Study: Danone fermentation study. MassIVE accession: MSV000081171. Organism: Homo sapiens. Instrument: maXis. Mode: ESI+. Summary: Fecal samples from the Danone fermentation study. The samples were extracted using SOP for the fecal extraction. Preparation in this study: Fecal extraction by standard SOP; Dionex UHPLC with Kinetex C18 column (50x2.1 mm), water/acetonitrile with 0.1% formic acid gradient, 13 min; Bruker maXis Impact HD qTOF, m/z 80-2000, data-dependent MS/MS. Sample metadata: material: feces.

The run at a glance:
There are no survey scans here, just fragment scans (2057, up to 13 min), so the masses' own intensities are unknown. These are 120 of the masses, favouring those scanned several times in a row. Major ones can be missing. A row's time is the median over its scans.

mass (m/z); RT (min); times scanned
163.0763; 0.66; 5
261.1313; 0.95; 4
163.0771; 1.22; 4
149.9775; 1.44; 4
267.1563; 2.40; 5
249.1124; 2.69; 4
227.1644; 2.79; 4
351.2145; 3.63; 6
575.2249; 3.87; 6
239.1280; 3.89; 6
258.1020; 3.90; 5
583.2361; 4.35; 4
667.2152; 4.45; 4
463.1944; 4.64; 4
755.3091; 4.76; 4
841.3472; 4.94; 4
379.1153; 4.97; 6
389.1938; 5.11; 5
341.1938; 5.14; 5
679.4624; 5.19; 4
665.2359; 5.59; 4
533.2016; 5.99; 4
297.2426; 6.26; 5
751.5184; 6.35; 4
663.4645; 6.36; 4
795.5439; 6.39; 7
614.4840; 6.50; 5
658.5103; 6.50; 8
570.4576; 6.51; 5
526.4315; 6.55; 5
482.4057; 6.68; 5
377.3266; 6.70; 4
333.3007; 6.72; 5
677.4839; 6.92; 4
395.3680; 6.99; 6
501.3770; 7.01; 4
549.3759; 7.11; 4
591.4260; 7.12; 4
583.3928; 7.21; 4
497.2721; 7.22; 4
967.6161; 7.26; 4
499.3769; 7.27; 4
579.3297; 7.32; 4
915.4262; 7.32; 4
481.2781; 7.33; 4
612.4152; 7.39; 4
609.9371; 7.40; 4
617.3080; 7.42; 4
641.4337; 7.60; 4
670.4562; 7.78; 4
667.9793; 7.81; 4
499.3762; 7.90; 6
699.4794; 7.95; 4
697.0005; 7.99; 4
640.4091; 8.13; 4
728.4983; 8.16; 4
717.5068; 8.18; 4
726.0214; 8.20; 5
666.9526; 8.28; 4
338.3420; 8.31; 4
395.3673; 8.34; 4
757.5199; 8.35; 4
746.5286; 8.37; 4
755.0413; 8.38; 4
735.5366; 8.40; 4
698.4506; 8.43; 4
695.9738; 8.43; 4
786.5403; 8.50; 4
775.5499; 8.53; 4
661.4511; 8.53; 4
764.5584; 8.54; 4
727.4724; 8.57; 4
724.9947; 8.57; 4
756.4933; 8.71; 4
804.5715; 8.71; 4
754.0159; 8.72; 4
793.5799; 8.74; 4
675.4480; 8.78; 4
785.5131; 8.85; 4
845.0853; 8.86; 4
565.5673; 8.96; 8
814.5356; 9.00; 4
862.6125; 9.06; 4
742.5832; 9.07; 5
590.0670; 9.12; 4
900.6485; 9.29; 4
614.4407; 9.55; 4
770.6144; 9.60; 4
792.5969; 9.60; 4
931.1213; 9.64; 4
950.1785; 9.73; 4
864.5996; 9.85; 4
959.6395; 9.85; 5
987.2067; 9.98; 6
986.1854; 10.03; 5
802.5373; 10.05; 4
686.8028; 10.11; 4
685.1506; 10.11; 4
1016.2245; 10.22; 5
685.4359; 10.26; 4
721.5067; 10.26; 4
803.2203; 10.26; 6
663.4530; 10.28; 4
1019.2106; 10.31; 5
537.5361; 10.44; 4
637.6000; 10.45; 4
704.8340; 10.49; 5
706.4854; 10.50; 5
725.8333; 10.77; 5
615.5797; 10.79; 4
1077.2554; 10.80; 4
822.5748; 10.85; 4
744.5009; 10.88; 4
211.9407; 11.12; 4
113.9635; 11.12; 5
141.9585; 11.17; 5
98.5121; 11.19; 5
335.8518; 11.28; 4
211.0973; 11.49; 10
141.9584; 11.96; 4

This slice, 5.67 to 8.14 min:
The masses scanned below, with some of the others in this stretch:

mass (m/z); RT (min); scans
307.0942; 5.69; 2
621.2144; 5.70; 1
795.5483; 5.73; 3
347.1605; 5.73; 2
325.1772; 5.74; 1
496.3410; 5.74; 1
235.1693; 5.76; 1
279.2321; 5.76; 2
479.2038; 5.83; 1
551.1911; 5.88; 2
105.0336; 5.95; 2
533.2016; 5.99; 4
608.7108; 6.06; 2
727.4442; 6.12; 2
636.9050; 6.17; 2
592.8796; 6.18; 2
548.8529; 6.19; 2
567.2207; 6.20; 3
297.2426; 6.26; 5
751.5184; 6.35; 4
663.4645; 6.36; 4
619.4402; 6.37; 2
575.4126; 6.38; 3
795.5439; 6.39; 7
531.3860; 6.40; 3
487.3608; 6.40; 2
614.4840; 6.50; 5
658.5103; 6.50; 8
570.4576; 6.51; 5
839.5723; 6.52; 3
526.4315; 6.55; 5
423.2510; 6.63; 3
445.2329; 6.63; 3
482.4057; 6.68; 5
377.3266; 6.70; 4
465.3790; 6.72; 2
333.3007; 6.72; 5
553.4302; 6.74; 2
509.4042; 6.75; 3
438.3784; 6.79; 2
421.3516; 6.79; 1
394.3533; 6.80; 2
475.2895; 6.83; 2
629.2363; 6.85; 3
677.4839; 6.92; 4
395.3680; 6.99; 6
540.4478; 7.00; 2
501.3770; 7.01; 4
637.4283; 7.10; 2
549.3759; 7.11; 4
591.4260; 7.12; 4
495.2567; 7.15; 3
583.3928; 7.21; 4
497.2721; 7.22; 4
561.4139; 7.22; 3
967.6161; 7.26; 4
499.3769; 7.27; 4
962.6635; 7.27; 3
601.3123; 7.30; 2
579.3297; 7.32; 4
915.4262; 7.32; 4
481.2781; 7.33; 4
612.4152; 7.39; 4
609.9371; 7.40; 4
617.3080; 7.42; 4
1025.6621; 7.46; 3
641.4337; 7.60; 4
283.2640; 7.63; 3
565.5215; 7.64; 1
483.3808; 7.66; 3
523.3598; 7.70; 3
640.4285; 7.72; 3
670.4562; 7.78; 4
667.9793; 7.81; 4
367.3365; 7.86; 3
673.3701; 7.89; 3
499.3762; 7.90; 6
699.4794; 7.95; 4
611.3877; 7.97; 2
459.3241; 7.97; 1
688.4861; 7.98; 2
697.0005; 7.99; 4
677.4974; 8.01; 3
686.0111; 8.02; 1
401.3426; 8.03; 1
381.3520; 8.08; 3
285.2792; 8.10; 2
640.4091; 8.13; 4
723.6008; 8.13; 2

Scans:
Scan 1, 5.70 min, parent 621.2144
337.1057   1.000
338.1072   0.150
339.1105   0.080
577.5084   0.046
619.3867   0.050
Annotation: Ranked ion formulas (unconfirmed): C25H37N2O16+ 0.11. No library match.

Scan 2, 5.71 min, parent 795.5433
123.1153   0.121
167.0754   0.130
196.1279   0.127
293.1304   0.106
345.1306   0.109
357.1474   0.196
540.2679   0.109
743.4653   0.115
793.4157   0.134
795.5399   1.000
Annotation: Tentative composition C39H80NaO14+. This ion alone may not settle the call.

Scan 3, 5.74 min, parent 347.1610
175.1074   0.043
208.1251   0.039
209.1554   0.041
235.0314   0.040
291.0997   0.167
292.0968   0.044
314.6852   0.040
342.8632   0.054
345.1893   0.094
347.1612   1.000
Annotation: Tentative composition C14H29NaO6P+. This scan alone may not settle the call.

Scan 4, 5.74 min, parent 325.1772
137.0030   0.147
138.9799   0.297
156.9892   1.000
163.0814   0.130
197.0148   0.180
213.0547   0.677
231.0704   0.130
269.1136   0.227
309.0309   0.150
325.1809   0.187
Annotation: The ion is C14H30O6P+. This scan alone may not settle the call.

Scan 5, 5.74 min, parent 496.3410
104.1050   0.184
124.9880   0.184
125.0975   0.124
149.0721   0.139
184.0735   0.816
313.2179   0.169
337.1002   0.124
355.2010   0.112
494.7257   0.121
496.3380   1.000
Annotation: The ion is C24H51NO7P+.

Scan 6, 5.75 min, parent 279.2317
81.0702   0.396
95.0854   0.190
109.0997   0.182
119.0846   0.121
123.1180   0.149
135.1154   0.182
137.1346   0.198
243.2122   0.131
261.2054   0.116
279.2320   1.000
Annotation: The ion is C18H31O2+.

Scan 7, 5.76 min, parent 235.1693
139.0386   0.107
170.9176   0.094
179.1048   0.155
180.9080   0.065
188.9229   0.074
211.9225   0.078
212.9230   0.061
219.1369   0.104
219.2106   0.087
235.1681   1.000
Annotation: Tentative composition C15H23O2+.

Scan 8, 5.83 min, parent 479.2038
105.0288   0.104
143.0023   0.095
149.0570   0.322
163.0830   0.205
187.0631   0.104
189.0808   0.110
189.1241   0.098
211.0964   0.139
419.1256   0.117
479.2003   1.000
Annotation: Tentative composition C26H32NaO7+. This ion alone may not settle the call.

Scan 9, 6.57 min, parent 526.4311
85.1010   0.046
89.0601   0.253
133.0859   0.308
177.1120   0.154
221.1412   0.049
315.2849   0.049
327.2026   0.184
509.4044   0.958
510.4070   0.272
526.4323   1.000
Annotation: C27H60NO8+; most likely C27H56O8 as [M+NH4]+. No structure assigned.
Assigned peaks:
85.1010: C6H13+
327.2026: C14H31O8+
509.4044: C27H57O8+
526.4323: C27H60NO8+ precursor
Ranked candidates for C27H56O8 [M+NH4]+:
23% CCCCCCCCCCCCCOCCOCCOCCOCCOCCOCCOCCO
16% CC(C)CCCCCCCCCCOCCOCCOCCOCCOCCOCCOCCO
61% something else

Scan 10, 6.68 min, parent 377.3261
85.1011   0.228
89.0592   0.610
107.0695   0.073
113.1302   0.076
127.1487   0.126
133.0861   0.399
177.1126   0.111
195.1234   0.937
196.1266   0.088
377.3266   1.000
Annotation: C21H45O5+; most likely C21H44O5 as [M+H]+. No structure assigned.
Assigned peaks:
85.1011: C6H13+
107.0695: C4H11O3+
127.1487: C9H19+
195.1234: C8H19O5+
377.3266: C21H45O5+ precursor
Ranked candidates for C21H44O5 [M+H]+:
43% 2-[2-[2-(2-tridecoxyethoxy)ethoxy]ethoxy]ethanol, CCCCCCCCCCCCCOCCOCCOCCOCCO
5% 2-[2-[2-[2-(11-methyldodecoxy)ethoxy]ethoxy]ethoxy]ethanol, CC(C)CCCCCCCCCCOCCOCCOCCOCCO
52% something else

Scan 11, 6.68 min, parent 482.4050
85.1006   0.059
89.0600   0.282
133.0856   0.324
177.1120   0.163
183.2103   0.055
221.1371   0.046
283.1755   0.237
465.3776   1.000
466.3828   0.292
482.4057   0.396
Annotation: C25H56NO7+; most likely C25H52O7 as [M+NH4]+. No structure assigned.
Assigned peaks:
85.1006: C6H13+
183.2103: C13H27+
283.1755: C12H27O7+
465.3776: C25H53O7+
482.4057: C25H56NO7+ precursor
Ranked candidates for C25H52O7 [M+NH4]+:
33% CCCCCCCCCCCCCOCCOCCOCCOCCOCCOCCO
15% CC(C)CCCCCCCCCCOCCOCCOCCOCCOCCOCCO
52% something else

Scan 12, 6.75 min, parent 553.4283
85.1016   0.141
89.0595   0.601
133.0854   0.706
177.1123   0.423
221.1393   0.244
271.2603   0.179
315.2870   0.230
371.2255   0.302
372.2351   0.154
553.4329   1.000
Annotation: C29H61O9+; most likely C29H60O9 as [M+H]+. No structure assigned.
Assigned peaks:
85.1016: C6H13+
89.0595: C4H9O2+
133.0854: C6H13O3+
177.1123: C8H17O4+
221.1393: C10H21O5+
371.2255: C16H35O9+
553.4329: C29H61O9+ precursor
Ranked candidates for C29H60O9 [M+H]+:
36% CCCCCCCCCCCCCOCCOCCOCCOCCOCCOCCOCCOCCO
5% CC(C)CCCCCCCCCCOCCOCCOCCOCCOCCOCCOCCOCCO
59% something else

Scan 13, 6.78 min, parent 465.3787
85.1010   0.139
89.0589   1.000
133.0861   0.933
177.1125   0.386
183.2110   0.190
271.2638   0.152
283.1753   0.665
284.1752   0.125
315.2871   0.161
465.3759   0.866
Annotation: Comes out with scan 11, and together they fit one molecule, C25H52O7, as [M+NH4]+ there and [M+H]+ here. The ion is then C25H53O7+.
Assigned peaks:
85.1010: C6H13+
183.2110: C13H27+
271.2638: C17H35O2+
283.1753: C12H27O7+
315.2871: C19H39O3+
465.3759: C25H53O7+ precursor
Ranked candidates for C25H52O7 [M+H]+:
34% CCCCCCCCCCCCCOCCOCCOCCOCCOCCOCCO
13% CC(C)CCCCCCCCCCOCCOCCOCCOCCOCCOCCO
53% something else

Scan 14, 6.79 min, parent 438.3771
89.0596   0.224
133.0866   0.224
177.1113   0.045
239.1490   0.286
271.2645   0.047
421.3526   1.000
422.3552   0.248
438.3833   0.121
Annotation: C23H52NO6+; most likely C23H48O6 as [M+NH4]+. No structure assigned. Likely class: Organooxygen compounds.
Assigned peaks:
239.1490: C10H23O6+
421.3526: C23H49O6+
438.3833: C23H52NO6+ precursor
Ranked candidates for C23H48O6 [M+NH4]+:
37% 2-[2-[2-[2-(2-tridecoxyethoxy)ethoxy]ethoxy]ethoxy]ethanol, CCCCCCCCCCCCCOCCOCCOCCOCCOCCO
3% CCCCCCCCCCC(C)COCCOCCOCCOCCOCCO (in silico)
60% something else

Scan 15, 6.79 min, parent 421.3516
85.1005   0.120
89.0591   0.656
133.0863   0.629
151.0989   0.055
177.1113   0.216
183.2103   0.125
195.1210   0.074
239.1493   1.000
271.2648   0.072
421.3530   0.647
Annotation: Appears at about the same time as scan 14, and the two masses fit one molecule, C23H48O6, as [M+NH4]+ there and [M+H]+ here. So this ion is probably C23H49O6+.
Assigned peaks:
85.1005: C6H13+
183.2103: C13H27+
239.1493: C10H23O6+
421.3530: C23H49O6+ precursor
Ranked candidates for C23H48O6 [M+H]+:
46% 2-[2-[2-[2-(2-tridecoxyethoxy)ethoxy]ethoxy]ethoxy]ethanol, CCCCCCCCCCCCCOCCOCCOCCOCCOCCO
4% CC(C)CC(C)CC(C)CC(C)COCCOCCOCCOCCOCCO
3% CC(C)CC(C)CCCC(C)CCOCCOCCOCCOCCOCCO
47% something else

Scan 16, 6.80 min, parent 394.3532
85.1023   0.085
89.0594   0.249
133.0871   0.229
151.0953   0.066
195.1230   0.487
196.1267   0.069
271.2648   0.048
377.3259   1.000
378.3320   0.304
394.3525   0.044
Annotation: C21H48NO5+; most likely C21H44O5 as [M+NH4]+. No structure assigned. Likely class: Organooxygen compounds.
Assigned peaks:
151.0953: C6H15O4+
195.1230: C8H19O5+
377.3259: C21H45O5+
394.3525: C21H48NO5+ precursor
Ranked candidates for C21H44O5 [M+NH4]+:
25% 2-[2-[2-(2-tridecoxyethoxy)ethoxy]ethoxy]ethanol, CCCCCCCCCCCCCOCCOCCOCCOCCO
3% 2-[2-[2-[2-(11-methyldodecoxy)ethoxy]ethoxy]ethoxy]ethanol, CC(C)CCCCCCCCCCOCCOCCOCCOCCO
72% something else

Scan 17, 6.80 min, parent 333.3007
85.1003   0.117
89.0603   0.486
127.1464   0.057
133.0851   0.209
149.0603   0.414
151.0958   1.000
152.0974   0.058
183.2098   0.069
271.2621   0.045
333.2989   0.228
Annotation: The ion is C19H41O4+. Likely class: Organooxygen compounds.
Assigned peaks:
85.1003: C6H13+
151.0958: C6H15O4+
183.2098: C13H27+
271.2621: C17H35O2+
333.2989: C19H41O4+ precursor

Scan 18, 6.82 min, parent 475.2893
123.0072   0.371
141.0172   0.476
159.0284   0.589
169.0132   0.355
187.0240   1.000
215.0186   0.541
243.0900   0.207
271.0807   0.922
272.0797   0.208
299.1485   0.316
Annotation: C24H43O9+; most likely C24H42O9 as [M+H]+. No structure assigned.
Assigned peaks:
141.0172: C6H5O4+
159.0284: C6H7O5+
169.0132: C7H5O5+
187.0240: C7H7O6+
215.0186: C8H7O7+
299.1485: C15H23O6+
Ranked candidates for C24H42O9 [M+H]+:
15% CCCCOC(=O)CC(C(=O)OCCCC)C(C(=O)OCCCC)C(O)C(=O)OCCCC (in silico)
85% something else

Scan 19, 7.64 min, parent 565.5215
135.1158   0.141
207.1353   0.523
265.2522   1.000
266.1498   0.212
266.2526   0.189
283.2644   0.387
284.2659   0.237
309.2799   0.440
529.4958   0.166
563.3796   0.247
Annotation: The ion is C36H69O4+. Likely class: Fatty Acyls.
Assigned peaks:
135.1158: C10H15+
265.2522: C18H33O+
283.2644: C18H35O2+
309.2799: C20H37O2+
529.4958: C36H65O2+

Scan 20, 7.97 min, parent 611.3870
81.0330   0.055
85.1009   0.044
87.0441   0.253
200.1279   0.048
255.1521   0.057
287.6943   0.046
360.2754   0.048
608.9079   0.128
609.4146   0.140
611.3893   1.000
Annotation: By mass alone: 87.0441 C4H7O2+, 85.1009 C6H13+. No formula scored well. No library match.

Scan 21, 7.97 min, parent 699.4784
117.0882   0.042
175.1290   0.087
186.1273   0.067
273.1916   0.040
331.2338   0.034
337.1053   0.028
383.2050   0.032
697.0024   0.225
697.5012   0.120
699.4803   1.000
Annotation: Tentative composition C40H68NaO8+. This ion alone may not settle the call.

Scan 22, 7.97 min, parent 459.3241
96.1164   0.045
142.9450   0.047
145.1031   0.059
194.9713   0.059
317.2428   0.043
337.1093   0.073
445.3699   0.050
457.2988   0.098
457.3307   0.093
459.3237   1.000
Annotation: Tentative composition C30H44NaO2+. This ion alone may not settle the call.

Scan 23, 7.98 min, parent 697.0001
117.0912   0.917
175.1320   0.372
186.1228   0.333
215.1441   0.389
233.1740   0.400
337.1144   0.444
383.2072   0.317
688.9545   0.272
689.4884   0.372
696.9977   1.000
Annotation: By mass alone: 117.0912 C6H13O2+. No formula scored well. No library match.

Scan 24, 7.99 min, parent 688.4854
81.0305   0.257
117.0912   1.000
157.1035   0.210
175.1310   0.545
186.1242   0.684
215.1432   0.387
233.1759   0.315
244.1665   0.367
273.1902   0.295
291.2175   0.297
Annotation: By mass alone: 117.0912 C6H13O2+. No formula scored well. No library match.

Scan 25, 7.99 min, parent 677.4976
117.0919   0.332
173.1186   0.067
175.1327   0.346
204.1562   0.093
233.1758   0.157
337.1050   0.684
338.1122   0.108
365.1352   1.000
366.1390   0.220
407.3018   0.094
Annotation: Tentative composition C40H69O8+. This scan alone may not settle the call.

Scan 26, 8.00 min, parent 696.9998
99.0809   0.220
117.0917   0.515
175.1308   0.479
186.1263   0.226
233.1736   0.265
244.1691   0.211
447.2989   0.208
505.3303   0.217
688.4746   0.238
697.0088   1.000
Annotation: By mass alone: 117.0917 C6H13O2+, 99.0809 C6H11O+. No formula scored well. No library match.

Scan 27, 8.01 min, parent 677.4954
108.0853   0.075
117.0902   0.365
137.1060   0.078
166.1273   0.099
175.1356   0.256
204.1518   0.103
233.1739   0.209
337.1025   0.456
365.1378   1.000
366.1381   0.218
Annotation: Tentative composition C40H69O8+. This scan alone may not settle the call.

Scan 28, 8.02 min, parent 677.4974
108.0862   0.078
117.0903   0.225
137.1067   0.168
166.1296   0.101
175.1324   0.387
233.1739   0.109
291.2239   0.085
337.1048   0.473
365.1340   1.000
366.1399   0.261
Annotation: Tentative composition C40H69O8+. This scan alone may not settle the call.

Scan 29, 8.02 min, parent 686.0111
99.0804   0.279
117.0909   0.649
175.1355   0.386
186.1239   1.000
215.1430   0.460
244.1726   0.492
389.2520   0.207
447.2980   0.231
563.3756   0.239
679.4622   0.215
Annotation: By mass alone: 117.0909 C6H13O2+, 99.0804 C6H11O+. No formula scored well. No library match.

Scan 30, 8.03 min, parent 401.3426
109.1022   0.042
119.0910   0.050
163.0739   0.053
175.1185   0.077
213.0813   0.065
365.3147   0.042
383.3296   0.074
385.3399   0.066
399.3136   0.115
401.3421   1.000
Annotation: Tentative composition C27H45O2+.

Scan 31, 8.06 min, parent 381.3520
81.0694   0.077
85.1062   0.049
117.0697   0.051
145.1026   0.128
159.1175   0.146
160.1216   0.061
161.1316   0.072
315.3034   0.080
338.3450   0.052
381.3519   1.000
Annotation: Tentative composition C28H45+.

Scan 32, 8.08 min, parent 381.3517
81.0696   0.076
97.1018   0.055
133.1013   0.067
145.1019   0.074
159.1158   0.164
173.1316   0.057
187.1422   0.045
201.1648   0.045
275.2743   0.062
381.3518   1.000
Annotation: Tentative composition C28H45+.
Assigned peaks:
81.0696: C6H9+
97.1018: C7H13+
133.1013: C10H13+
145.1019: C11H13+
159.1158: C12H15+
173.1316: C13H17+
275.2743: C20H35+
381.3518: C28H45+ precursor

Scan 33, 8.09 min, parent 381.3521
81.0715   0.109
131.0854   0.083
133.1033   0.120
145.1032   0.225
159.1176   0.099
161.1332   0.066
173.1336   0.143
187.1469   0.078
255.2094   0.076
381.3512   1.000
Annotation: Tentative composition C28H45+.

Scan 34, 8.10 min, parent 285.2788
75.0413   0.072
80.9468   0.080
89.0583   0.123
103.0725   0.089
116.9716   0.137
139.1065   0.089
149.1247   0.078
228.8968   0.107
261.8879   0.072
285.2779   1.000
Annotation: Tentative composition C18H37O2+.

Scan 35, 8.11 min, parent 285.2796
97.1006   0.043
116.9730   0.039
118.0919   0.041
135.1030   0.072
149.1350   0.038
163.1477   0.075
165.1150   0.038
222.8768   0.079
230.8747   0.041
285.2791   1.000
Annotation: Tentative composition C18H37O2+. This scan alone may not settle the call.

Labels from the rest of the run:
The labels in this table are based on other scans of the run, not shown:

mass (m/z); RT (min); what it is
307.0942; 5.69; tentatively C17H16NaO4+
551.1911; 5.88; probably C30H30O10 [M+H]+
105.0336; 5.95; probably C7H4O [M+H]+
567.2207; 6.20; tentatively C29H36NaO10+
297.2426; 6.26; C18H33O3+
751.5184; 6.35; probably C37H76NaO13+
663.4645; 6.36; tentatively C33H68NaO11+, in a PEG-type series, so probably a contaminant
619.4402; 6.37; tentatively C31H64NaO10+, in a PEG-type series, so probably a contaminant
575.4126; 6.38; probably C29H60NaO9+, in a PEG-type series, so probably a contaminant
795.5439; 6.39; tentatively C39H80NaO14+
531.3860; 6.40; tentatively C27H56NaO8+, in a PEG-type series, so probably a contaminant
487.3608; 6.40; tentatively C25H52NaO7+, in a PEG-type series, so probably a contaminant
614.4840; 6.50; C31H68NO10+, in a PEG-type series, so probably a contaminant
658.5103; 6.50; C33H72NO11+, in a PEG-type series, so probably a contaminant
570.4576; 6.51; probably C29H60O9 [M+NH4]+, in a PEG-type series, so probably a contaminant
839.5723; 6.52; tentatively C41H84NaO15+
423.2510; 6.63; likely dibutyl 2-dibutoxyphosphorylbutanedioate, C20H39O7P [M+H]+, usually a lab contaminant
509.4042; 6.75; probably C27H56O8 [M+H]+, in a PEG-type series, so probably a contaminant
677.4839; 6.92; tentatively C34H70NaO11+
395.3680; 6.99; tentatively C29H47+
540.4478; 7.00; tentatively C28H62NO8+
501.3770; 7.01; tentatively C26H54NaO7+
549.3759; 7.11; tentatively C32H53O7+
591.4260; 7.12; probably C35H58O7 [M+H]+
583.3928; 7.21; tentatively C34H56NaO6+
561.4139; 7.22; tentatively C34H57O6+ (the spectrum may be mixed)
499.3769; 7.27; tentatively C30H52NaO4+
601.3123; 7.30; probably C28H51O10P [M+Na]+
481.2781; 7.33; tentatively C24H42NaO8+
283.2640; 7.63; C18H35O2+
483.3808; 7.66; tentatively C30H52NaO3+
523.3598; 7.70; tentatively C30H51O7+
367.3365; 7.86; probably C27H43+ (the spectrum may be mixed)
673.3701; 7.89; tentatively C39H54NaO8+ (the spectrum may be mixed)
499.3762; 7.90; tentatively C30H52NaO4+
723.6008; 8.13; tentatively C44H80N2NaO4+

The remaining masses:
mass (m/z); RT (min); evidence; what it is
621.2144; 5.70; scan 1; unknown
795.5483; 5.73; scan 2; tentatively C39H80NaO14+
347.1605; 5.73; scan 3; tentatively C14H29NaO6P+
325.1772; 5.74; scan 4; probably C14H30O6P+
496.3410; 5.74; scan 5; probably C24H51NO7P+
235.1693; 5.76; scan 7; tentatively C15H23O2+
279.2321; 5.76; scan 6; probably C18H31O2+
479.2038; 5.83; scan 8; tentatively C26H32NaO7+
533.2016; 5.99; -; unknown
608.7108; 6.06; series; likely a PEG-type polymer or detergent, one of a series 44.026 Da apart in neutral mass
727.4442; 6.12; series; likely a PEG-type polymer or detergent, one of a series 44.026 Da apart in neutral mass
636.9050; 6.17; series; likely a PEG-type polymer or detergent, one of a series 44.026 Da apart in neutral mass
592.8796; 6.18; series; likely a PEG-type polymer or detergent, one of a series 44.026 Da apart in neutral mass
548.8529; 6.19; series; likely a PEG-type polymer or detergent, one of a series 44.026 Da apart in neutral mass
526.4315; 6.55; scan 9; probably C27H56O8 [M+NH4]+, in a PEG-type series, so probably a contaminant
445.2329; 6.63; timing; probably [M+Na]+ of the molecule that gives 423.2510 (likely dibutyl 2-dibutoxyphosphorylbutanedioate), usually a lab contaminant
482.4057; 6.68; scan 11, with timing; probably [M+NH4]+ of the molecule that gives 465.3790 (C25H52O7), in a PEG-type series, so probably a contaminant
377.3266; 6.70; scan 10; probably C21H44O5 [M+H]+, in a PEG-type series, so probably a contaminant
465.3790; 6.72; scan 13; probably C25H52O7 [M+H]+, in a PEG-type series, so probably a contaminant
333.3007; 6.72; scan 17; C19H41O4+, in a PEG-type series, so probably a contaminant
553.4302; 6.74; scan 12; probably C29H60O9 [M+H]+, in a PEG-type series, so probably a contaminant
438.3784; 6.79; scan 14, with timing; probably [M+NH4]+ of the molecule that gives 421.3516 (C23H48O6), in a PEG-type series, so probably a contaminant
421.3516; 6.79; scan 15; probably C23H48O6 [M+H]+, in a PEG-type series, so probably a contaminant
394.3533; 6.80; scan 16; probably C21H44O5 [M+NH4]+, in a PEG-type series, so probably a contaminant
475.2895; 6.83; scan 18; probably C24H42O9 [M+H]+
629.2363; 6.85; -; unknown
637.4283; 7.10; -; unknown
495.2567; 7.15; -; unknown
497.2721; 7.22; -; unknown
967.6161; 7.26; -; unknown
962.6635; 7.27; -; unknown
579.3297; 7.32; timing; probably [M+H]+ of the molecule that gives 601.3123 (C28H51O10P)
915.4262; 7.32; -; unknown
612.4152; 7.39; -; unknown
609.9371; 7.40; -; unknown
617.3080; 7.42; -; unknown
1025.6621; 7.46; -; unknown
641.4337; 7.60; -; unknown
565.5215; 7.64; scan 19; C36H69O4+
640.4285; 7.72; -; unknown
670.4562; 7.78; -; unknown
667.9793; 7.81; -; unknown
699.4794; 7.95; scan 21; tentatively C40H68NaO8+
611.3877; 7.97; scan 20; unknown
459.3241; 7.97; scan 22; tentatively C30H44NaO2+
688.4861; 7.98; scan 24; unknown
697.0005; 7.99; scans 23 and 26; unknown
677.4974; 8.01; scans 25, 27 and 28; tentatively C40H69O8+
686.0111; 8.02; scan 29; unknown
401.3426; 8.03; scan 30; tentatively C27H45O2+
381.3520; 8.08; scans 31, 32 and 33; tentatively C28H45+
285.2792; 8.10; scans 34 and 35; tentatively C18H37O2+
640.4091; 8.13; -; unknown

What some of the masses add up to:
- At 6.63 min, 2 masses probably come from one molecule, likely dibutyl 2-dibutoxyphosphorylbutanedioate (C20H39O7P), usually a lab contaminant: 423.2510 [M+H]+ and 445.2329 [M+Na]+.
- At 6.72 min, 2 masses probably come from one molecule, C25H52O7, in a PEG-type series, so probably a contaminant: 465.3790 [M+H]+ and 482.4057 [M+NH4]+.
- At 6.79 min, 2 masses probably come from one molecule, C23H48O6, in a PEG-type series, so probably a contaminant: 421.3516 [M+H]+ and 438.3784 [M+NH4]+.
- At 7.30 min, 2 masses probably come from one molecule, C28H51O10P: 601.3123 [M+Na]+ and 579.3297 [M+H]+.